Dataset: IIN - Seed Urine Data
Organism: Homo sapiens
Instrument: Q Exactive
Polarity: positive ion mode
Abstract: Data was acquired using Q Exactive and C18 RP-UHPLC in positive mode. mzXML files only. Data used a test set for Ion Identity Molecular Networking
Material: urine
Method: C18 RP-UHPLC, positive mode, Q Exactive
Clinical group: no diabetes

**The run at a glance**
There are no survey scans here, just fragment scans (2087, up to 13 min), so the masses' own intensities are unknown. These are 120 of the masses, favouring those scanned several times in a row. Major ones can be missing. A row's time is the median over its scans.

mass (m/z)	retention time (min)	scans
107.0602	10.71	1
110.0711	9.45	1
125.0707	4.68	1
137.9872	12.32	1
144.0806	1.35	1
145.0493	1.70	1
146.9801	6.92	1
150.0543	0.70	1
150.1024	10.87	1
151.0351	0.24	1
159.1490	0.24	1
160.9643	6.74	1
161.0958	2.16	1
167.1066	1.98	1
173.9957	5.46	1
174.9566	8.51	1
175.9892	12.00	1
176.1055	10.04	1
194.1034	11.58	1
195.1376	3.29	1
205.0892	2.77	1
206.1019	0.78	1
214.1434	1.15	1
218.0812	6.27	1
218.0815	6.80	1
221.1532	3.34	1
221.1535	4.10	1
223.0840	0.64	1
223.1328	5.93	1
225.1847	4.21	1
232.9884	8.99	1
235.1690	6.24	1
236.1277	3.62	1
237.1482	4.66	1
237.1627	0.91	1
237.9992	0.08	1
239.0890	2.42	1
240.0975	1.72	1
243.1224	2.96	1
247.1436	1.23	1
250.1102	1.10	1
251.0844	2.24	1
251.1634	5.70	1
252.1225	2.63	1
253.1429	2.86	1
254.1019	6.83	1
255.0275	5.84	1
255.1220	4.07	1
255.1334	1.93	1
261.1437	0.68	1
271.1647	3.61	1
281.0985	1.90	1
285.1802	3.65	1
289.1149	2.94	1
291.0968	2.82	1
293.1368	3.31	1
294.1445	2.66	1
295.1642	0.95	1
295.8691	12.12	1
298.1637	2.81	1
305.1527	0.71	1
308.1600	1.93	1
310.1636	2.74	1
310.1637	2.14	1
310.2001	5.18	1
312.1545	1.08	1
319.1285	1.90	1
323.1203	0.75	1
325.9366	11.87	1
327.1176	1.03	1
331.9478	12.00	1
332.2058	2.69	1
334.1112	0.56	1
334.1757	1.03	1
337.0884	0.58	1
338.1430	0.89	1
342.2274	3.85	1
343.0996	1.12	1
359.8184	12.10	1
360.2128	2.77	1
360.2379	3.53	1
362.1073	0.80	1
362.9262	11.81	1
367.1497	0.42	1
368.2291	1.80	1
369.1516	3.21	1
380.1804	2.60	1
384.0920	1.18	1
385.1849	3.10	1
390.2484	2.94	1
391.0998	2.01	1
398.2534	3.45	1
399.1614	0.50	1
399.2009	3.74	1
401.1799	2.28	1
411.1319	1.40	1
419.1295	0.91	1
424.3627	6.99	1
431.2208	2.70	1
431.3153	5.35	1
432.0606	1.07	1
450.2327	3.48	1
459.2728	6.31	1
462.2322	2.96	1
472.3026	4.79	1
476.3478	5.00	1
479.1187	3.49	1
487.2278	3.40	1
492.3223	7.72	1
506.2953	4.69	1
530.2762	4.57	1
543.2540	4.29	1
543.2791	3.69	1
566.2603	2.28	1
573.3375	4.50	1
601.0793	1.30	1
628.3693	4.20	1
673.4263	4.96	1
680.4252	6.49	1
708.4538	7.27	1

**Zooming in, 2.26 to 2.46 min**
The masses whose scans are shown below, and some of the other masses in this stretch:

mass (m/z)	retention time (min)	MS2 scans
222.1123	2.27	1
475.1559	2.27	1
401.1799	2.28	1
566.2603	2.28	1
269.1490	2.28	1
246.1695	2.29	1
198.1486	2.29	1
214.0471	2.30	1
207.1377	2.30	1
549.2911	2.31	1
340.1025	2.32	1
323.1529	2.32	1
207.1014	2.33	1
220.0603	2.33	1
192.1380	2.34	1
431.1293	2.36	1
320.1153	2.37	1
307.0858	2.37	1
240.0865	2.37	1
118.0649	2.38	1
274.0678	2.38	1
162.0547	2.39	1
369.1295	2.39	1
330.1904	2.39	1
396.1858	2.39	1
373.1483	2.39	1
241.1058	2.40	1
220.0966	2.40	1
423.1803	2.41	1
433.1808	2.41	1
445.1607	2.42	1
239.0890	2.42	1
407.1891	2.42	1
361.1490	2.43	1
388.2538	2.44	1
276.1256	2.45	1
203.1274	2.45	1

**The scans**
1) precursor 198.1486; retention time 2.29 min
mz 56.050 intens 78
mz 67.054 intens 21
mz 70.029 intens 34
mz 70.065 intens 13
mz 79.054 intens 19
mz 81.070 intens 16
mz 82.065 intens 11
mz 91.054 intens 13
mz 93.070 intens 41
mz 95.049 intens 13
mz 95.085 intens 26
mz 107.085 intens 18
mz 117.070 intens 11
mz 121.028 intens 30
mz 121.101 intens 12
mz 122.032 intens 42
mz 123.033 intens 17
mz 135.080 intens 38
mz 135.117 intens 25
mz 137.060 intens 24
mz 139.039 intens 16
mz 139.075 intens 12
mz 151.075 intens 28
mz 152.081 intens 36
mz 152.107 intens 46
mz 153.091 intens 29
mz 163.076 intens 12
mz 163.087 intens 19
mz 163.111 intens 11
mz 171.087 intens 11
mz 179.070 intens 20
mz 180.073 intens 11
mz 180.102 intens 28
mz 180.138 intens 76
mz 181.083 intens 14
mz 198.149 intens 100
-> The ion is C11H20NO2+. Estimated probability 0.99.
Peak formulas, by exact mass: 56.050: C3H6N+ | 67.054: C5H7+ | 70.029: C3H4NO+ | 70.065: C4H8N+ | 79.054: C6H7+ | 81.070: C6H9+ | 82.065: C5H8N+ | 91.054: C7H7+ | 93.070: C7H9+ | 95.049: C6H7O+ | 95.085: C7H11+ | 107.085: C8H11+ (C3H9NO2 lost) | 117.070: C9H9+ | 121.101: C9H13+ (C2H7NO2 lost) | 135.080: C9H11O+ | 135.117: C10H15+ (CH5NO2 lost) | 139.075: C8H11O2+ (C3H9N lost) | 152.107: C9H14NO+ (C2H6O lost) | 153.091: C9H13O2+ (C2H7N lost) | 163.111: C11H15O+ (H2O + NH3 lost) | 180.138: C11H18NO+ (H2O lost) | 198.149: precursor

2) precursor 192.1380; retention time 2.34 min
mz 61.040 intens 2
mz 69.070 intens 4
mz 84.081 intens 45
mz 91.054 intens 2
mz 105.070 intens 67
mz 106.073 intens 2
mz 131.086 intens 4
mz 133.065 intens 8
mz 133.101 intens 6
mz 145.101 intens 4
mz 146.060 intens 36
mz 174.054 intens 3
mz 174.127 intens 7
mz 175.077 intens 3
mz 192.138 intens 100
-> The ion is C12H18NO+. Estimated probability 0.99.
Peak formulas, by exact mass: 69.070: C5H9+ | 84.081: C5H10N+ | 105.070: C8H9+ (C4H9NO lost) | 131.086: C10H11+ (C2H7NO lost) | 133.065: C9H9O+ (C3H9N lost) | 133.101: C10H13+ (C2H5NO lost) | 145.101: C11H13+ (CH5NO lost) | 174.127: C12H16N+ (H2O lost) | 192.138: precursor

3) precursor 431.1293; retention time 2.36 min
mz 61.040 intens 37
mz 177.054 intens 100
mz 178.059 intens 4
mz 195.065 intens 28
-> Ranked ion formulas (unconfirmed): C17H23N2O11+ 0.67. The first would be C17H22N2O11 as [M+H]+. If C17H23N2O11+: fragments: 195.065 C10H11O4+, 177.054 C10H9O3+.

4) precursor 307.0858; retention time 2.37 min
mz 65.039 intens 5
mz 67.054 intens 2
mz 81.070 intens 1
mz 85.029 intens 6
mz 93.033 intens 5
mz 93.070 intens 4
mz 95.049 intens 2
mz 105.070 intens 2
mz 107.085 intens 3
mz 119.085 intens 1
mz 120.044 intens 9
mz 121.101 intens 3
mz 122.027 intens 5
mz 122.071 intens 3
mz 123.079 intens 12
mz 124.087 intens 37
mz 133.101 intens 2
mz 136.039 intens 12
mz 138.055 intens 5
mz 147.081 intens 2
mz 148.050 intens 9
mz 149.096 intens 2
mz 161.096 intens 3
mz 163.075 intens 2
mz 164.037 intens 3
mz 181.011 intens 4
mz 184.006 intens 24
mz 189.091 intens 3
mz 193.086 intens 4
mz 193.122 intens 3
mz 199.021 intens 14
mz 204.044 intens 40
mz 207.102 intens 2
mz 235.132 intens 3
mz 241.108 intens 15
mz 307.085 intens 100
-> Tentatively Cc1cc(C)nc(NS(=O)(=O)c2ccc(NC=O)cc2)n1 (C13H14N4O3S, [M+H]+). Estimated probability 0.70.
Peak formulas, by exact mass: 65.039: C5H5+ | 67.054: C5H7+ | 85.029: C4H5O2+ | 93.033: C6H5O+ | 93.070: C7H9+ | 95.049: C6H7O+ | 105.070: C8H9+ | 107.085: C8H11+ | 120.044: C7H6NO+ | 121.101: C9H13+ | 122.027: C3H8NO2S+ | 122.071: C6H8N3+ | 123.079: C6H9N3+• | 124.087: C6H10N3+ | 133.101: C10H13+ | 136.039: C7H6NO2+ | 138.055: C7H8NO2+ | 147.081: C10H11O+ | 148.050: C7H6N3O+ | 149.096: C10H13O+ | 161.096: C11H13O+ | 163.075: C10H11O2+ | 164.037: C5H10NO3S+ | 184.006: C7H6NO3S+ | 193.086: C11H13O3+ | 204.044: C6H10N3O3S+ | 241.108: C13H13N4O+ (H2O2S lost) | 307.085: precursor
Possible structures for C13H14N4O3S [M+H]+ (probability): 70% Cc1cc(C)nc(NS(=O)(=O)c2ccc(NC=O)cc2)n1 | 30% none of these

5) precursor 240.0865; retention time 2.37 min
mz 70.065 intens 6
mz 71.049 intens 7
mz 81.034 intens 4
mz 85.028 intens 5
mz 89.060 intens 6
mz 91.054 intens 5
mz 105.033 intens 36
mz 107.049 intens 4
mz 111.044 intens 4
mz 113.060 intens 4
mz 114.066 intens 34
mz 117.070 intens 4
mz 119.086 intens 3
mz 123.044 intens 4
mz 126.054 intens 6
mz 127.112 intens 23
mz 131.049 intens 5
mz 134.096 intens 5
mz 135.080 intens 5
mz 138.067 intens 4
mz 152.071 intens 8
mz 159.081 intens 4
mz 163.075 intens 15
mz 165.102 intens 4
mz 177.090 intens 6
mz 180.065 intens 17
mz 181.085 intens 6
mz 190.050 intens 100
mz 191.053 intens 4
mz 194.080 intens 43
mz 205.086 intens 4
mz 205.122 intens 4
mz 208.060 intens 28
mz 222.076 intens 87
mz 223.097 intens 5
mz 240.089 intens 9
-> Likely formula C11H13NO5 ([M+H]+, ion C11H14NO5+). Estimated probability 0.98.
Peak formulas, by exact mass: 70.065: C4H8N+ | 71.049: C4H7O+ | 85.028: C4H5O2+ | 89.060: C4H9O2+ | 91.054: C7H7+ | 105.033: C7H5O+ | 113.060: C6H9O2+ | 117.070: C9H9+ | 123.044: C7H7O2+ | 126.054: C6H8NO2+ | 131.049: C9H7O+ | 134.096: C9H12N+ | 135.080: C9H11O+ | 152.071: C8H10NO2+ (C3H4O3 lost) | 163.075: C10H11O2+ (CH3NO3 lost) | 180.065: C9H10NO3+ (C2H4O2 lost) | 181.085: C10H13O3+ (CHNO2 lost) | 190.050: C10H8NO3+ | 194.080: C10H12NO3+ (CH2O2 lost) | 208.060: C10H10NO4+ (CH4O lost) | 222.076: C11H12NO4+ (H2O lost) | 240.089: precursor

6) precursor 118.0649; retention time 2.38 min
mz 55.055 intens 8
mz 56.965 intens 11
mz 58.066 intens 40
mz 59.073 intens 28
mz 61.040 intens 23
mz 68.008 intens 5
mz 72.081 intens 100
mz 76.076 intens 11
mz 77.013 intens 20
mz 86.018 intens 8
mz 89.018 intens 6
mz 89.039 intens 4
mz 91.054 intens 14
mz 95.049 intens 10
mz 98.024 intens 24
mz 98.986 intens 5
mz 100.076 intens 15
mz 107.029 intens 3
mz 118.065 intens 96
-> Best ion formula, uncertain: C8H8N+. Possibly formed in the source.

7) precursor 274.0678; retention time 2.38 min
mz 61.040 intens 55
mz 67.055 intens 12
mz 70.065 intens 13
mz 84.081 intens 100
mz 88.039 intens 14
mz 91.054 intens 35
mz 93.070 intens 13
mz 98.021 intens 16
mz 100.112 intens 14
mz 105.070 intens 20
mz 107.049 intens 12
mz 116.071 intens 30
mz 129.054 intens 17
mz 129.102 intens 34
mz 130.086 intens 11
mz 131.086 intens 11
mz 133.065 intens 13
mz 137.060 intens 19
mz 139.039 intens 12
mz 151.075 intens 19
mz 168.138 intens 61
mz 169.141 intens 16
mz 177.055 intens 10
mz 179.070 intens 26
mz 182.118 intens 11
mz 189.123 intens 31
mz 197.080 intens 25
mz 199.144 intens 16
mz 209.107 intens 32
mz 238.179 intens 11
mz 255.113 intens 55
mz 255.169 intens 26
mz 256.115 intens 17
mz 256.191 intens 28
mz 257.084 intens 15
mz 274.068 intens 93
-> Best ion formula, uncertain: C12H13NNaO5+.

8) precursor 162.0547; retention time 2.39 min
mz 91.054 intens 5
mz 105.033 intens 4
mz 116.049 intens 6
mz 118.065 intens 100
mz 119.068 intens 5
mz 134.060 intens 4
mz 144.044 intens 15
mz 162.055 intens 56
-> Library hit: Indole-3-carboxylic acid; C9H7NO2; [M+H]+; [nH]1cc(C(=O)O)c2ccccc12.
Peak formulas, by exact mass: 91.054: C7H7+ (C2HNO2 lost) | 116.049: C8H6N+ (CH2O2 lost) | 118.065: C8H8N+ (CO2 lost) | 134.060: C8H8NO+ (CO lost) | 144.044: C9H6NO+ (H2O lost) | 162.055: precursor

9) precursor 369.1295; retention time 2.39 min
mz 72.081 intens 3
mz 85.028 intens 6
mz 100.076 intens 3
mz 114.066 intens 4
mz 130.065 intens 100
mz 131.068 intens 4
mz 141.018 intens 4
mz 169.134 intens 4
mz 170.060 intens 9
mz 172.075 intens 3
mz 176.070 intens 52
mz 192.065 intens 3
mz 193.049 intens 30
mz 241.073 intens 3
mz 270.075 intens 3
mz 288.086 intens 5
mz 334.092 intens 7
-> Likely formula C16H17NO8 ([M+NH4]+, ion C16H21N2O8+). Estimated probability 0.83.
Peak formulas, by exact mass: 85.028: C4H5O2+ | 130.065: C9H8N+ | 141.018: C6H5O4+ | 170.060: C11H8NO+ | 176.070: C10H10NO2+ | 193.049: C10H9O4+ | 288.086: C15H14NO5+ | 334.092: C16H16NO7+ (H2O + NH3 lost)
Possible structures for C16H17NO8 [M+NH4]+ (probability): 11% O=C(O)Cc1cn(C2OC(C(=O)O)C(O)C(O)C2O)c2ccccc12 (in silico) | 89% none of these

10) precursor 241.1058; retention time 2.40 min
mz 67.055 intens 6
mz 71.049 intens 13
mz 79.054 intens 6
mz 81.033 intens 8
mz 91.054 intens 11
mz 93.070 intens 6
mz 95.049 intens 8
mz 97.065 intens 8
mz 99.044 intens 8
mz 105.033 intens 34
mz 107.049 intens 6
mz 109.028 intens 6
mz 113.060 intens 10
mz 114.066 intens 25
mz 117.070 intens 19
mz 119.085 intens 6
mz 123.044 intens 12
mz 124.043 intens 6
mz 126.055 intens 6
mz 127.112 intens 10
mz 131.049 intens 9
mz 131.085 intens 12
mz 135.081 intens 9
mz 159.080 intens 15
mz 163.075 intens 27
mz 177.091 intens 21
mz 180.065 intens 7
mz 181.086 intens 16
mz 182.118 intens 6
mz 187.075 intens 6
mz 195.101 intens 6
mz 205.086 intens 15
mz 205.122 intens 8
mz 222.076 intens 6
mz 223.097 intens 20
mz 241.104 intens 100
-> Losses from the precursor: 2 H2O to 205.086, C2H4O2 to 181.086, CH2O2 + H2O to 177.091, C6H10O4 to 95.049. Fragments with one fitting formula: 135.081 C9H11O+, 131.085 C10H11+, 127.112 C8H15O+, 123.044 C7H7O2+, 119.085 C9H11+, 117.070 C9H9+, 114.066 C4H8N3O+, 113.060 C6H9O2+, 109.028 C6H5O2+, 107.049 C7H7O+, 99.044 C5H7O2+, 97.065 C6H9O+, 95.049 C6H7O+, 93.070 C7H9+, 91.054 C7H7+, 81.033 C5H5O+, 79.054 C6H7+, 71.049 C4H7O+, 67.055 C5H7+. Possible markers: 91.054 (benzyl or tropylium).

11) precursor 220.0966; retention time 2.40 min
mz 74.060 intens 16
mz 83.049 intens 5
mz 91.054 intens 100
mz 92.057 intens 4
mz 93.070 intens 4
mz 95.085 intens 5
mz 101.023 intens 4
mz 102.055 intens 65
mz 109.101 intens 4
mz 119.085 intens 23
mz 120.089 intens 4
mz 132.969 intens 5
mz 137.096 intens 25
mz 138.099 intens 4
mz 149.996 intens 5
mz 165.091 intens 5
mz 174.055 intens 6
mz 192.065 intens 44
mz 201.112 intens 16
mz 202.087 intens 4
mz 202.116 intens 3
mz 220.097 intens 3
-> The ion is C12H14NO3+. Estimated probability 1.00.
Peak formulas, by exact mass: 74.060: C3H8NO+ | 83.049: C5H7O+ | 91.054: C7H7+ | 95.085: C7H11+ | 102.055: C4H8NO2+ | 119.085: C9H11+ | 137.096: C9H13O+ (C3HNO2 lost) | 165.091: C10H13O2+ (C2HNO lost) | 174.055: C10H8NO2+ (C2H6O lost) | 192.065: C10H10NO3+ (C2H4 lost) | 220.097: precursor

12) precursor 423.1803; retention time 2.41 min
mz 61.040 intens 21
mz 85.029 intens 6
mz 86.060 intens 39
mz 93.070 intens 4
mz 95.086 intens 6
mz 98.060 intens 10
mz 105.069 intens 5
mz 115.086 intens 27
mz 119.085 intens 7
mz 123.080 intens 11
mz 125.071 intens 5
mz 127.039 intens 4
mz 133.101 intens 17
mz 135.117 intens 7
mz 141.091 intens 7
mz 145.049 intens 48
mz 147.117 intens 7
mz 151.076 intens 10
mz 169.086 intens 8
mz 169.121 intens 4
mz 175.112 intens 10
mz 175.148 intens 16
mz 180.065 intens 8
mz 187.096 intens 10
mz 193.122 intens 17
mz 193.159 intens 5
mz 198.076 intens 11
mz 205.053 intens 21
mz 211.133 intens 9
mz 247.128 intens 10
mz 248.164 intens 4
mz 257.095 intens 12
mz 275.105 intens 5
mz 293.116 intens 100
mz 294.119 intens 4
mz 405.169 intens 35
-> Tentatively CC(C)(CO)C(O)C(=O)NCCC(=O)NCCSC(=O)CC(O)CCC(=O)O (C17H30N2O8S, [M+H]+). Estimated probability 0.64.
Peak formulas, by exact mass: 85.029: C4H5O2+ | 86.060: C4H8NO+ | 93.070: C7H9+ | 95.086: C7H11+ | 98.060: C5H8NO+ | 105.069: C8H9+ | 115.086: C5H11N2O+ | 119.085: C9H11+ | 123.080: C8H11O+ | 125.071: C6H9N2O+ | 127.039: C6H7O3+ | 133.101: C10H13+ | 135.117: C10H15+ | 141.091: C8H13O2+ | 145.049: C6H9O4+ | 147.117: C11H15+ | 151.076: C9H11O2+ | 169.086: C9H13O3+ | 169.121: C10H17O2+ | 175.112: C12H15O+ | 175.148: C13H19+ | 180.065: C9H10NO3+ | 187.096: C9H15O4+ | 193.122: C12H17O2+ | 193.159: C13H21O+ | 198.076: C9H12NO4+ | 205.053: C8H13O4S+ | 211.133: C12H19O3+ | 247.128: C10H19N2O5+ | 248.164: C15H22NO2+ | 257.095: C11H17N2O3S+ | 275.105: C11H19N2O4S+ | 293.116: C11H21N2O5S+ | 405.169: C17H29N2O7S+ (H2O lost)
Possible structures for C17H30N2O8S [M+H]+ (probability): 64% CC(C)(CO)C(O)C(=O)NCCC(=O)NCCSC(=O)CC(O)CCC(=O)O | 36% none of these

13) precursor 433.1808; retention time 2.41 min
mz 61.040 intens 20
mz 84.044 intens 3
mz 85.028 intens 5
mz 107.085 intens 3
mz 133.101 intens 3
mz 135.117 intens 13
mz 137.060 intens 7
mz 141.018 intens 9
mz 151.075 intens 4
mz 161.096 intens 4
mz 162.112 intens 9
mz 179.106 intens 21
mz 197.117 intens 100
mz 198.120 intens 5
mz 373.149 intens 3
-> Best ion formula, uncertain: C18H29N2O10+. A better scan would help confirm this. Estimated probability 0.69.
Peak formulas, by exact mass: 85.028: C4H5O2+ | 135.117: C10H15+ | 137.060: C8H9O2+ | 141.018: C6H5O4+ | 161.096: C11H13O+ | 162.112: C7H16NO3+ | 179.106: C11H15O2+ | 197.117: C11H17O3+

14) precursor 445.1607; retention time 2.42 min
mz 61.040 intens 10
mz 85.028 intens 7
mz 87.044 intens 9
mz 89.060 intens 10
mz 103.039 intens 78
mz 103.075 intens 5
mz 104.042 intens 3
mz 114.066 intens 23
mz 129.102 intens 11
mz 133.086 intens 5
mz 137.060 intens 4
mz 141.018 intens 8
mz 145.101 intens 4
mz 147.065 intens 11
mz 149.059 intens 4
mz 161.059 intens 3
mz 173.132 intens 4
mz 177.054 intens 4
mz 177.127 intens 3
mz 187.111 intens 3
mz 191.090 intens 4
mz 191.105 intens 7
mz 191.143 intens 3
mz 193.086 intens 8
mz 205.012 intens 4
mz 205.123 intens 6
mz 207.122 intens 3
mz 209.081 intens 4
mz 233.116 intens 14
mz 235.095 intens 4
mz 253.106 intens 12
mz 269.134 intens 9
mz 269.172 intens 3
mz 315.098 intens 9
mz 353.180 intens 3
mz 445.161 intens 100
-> Elutes with scan 12, and the two masses fit one molecule, C17H30N2O8S, as [M+H]+ there and [M+Na]+ here. Tentatively CC(C)(CO)C(O)C(=O)NCCC(=O)NCCSC(=O)CC(O)CCC(=O)O (C17H30N2O8S, [M+Na]+). Another ion of the same compound would help confirm this. Estimated probability 0.60.
Peak formulas, by exact mass: 85.028: C4H5O2+ | 87.044: C4H7O2+ | 89.060: C4H9O2+ | 103.039: C4H7O3+ | 103.075: C5H11O2+ | 129.102: C6H13N2O+ | 133.086: C6H13O3+ | 137.060: C8H9O2+ | 141.018: C6H5O4+ | 145.101: C11H13+ | 147.065: C6H11O4+ | 149.059: C9H9O2+ | 161.059: C10H9O2+ | 173.132: C13H17+ | 177.054: C10H9O3+ | 177.127: C12H17O+ | 193.086: C11H13O3+ | 205.123: C13H17O2+ | 209.081: C11H13O4+ | 233.116: C14H17O3+ | 235.095: C13H15O4+ | 253.106: C13H17O5+ | 269.172: C13H26NaO4+ | 315.098: C11H20N2NaO5S+ | 445.161: precursor

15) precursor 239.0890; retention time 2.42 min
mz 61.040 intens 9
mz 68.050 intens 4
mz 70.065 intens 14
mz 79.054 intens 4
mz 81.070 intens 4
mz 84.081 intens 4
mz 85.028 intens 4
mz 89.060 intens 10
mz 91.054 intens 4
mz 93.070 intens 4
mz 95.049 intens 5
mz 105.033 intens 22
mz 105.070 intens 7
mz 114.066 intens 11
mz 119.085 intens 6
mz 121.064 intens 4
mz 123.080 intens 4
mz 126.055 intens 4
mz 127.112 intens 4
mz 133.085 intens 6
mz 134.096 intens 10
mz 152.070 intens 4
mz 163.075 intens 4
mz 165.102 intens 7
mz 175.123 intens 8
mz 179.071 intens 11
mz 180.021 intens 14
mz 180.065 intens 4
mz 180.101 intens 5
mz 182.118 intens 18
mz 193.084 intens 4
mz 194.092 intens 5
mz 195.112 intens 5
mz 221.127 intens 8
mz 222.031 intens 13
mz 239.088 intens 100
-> Losses from the precursor: CH2O2 to 193.084. Fragments with one fitting formula: 134.096 C9H12N+, 127.112 C8H15O+, 119.085 C9H11+, 114.066 C4H8N3O+, 93.070 C7H9+, 89.060 C4H9O2+, 85.028 C4H5O2+, 84.081 C5H10N+, 81.070 C6H9+, 79.054 C6H7+, 70.065 C4H8N+, 68.050 C4H6N+. Possible markers: 89.060 (polyethylene glycol unit), 84.081 (lysine or pipecolate immonium), 70.065 (proline immonium).

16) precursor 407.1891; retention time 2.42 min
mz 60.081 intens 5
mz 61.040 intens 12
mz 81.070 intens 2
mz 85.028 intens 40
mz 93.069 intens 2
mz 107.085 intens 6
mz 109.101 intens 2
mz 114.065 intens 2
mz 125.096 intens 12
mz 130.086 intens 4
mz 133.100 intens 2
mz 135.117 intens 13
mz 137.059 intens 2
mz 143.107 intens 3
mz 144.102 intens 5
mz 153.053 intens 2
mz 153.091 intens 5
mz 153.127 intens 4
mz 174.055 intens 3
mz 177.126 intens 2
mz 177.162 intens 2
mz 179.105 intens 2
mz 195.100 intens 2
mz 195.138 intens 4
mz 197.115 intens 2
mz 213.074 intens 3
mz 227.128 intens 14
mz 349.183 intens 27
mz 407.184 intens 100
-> Fragments with one fitting formula: 153.127 C10H17O+, 144.102 C7H14NO2+, 143.107 C8H15O2+, 135.117 C10H15+, 130.086 C6H12NO2+, 125.096 C8H13O+, 107.085 C8H11+, 93.069 C7H9+, 85.028 C4H5O2+, 60.081 C3H10N+. Possible markers: 85.028 (the acylcarnitine marker).

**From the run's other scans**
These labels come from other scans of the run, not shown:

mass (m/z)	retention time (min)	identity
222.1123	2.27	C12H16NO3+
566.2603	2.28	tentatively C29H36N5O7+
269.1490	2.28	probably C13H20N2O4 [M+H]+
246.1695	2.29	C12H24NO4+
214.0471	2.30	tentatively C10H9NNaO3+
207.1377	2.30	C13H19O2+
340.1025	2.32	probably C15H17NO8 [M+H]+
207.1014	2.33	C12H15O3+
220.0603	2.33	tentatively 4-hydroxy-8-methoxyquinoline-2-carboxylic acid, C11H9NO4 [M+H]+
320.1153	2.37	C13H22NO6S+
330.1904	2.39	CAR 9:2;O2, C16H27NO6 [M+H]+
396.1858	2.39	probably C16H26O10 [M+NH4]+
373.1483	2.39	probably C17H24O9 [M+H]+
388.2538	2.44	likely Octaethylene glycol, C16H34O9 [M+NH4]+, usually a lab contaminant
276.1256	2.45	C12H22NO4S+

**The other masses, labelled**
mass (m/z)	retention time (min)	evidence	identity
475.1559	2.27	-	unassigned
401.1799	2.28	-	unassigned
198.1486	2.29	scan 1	C11H20NO2+
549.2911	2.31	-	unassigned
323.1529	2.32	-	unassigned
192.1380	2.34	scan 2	C12H18NO+
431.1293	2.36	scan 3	unassigned
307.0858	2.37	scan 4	tentatively Cc1cc(C)nc(NS(=O)(=O)c2ccc(NC=O)cc2)n1, C13H14N4O3S [M+H]+
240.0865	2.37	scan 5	probably C11H13NO5 [M+H]+
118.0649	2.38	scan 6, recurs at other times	tentatively C8H8N+ (perhaps background, or a peak's tail)
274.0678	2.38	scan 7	tentatively C12H13NNaO5+
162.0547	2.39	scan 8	putatively Indole-3-carboxylic acid, C9H7NO2 [M+H]+
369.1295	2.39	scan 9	probably C16H17NO8 [M+NH4]+
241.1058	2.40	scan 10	unassigned
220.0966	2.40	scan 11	C12H14NO3+
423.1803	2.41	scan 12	tentatively CC(C)(CO)C(O)C(=O)NCCC(=O)NCCSC(=O)CC(O)CCC(=O)O, C17H30N2O8S [M+H]+
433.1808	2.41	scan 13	tentatively C18H29N2O10+
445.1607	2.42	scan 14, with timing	probably [M+Na]+ of the molecule that gives 423.1803 (C17H30N2O8S)
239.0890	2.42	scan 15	unassigned
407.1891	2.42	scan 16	unassigned
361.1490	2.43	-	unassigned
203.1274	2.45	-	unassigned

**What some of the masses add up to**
- At 2.41 min, 2 masses probably come from one molecule, tentatively CC(C)(CO)C(O)C(=O)NCCC(=O)NCCSC(=O)CC(O)CCC(=O)O (C17H30N2O8S): 423.1803 [M+H]+ and 445.1607 [M+Na]+.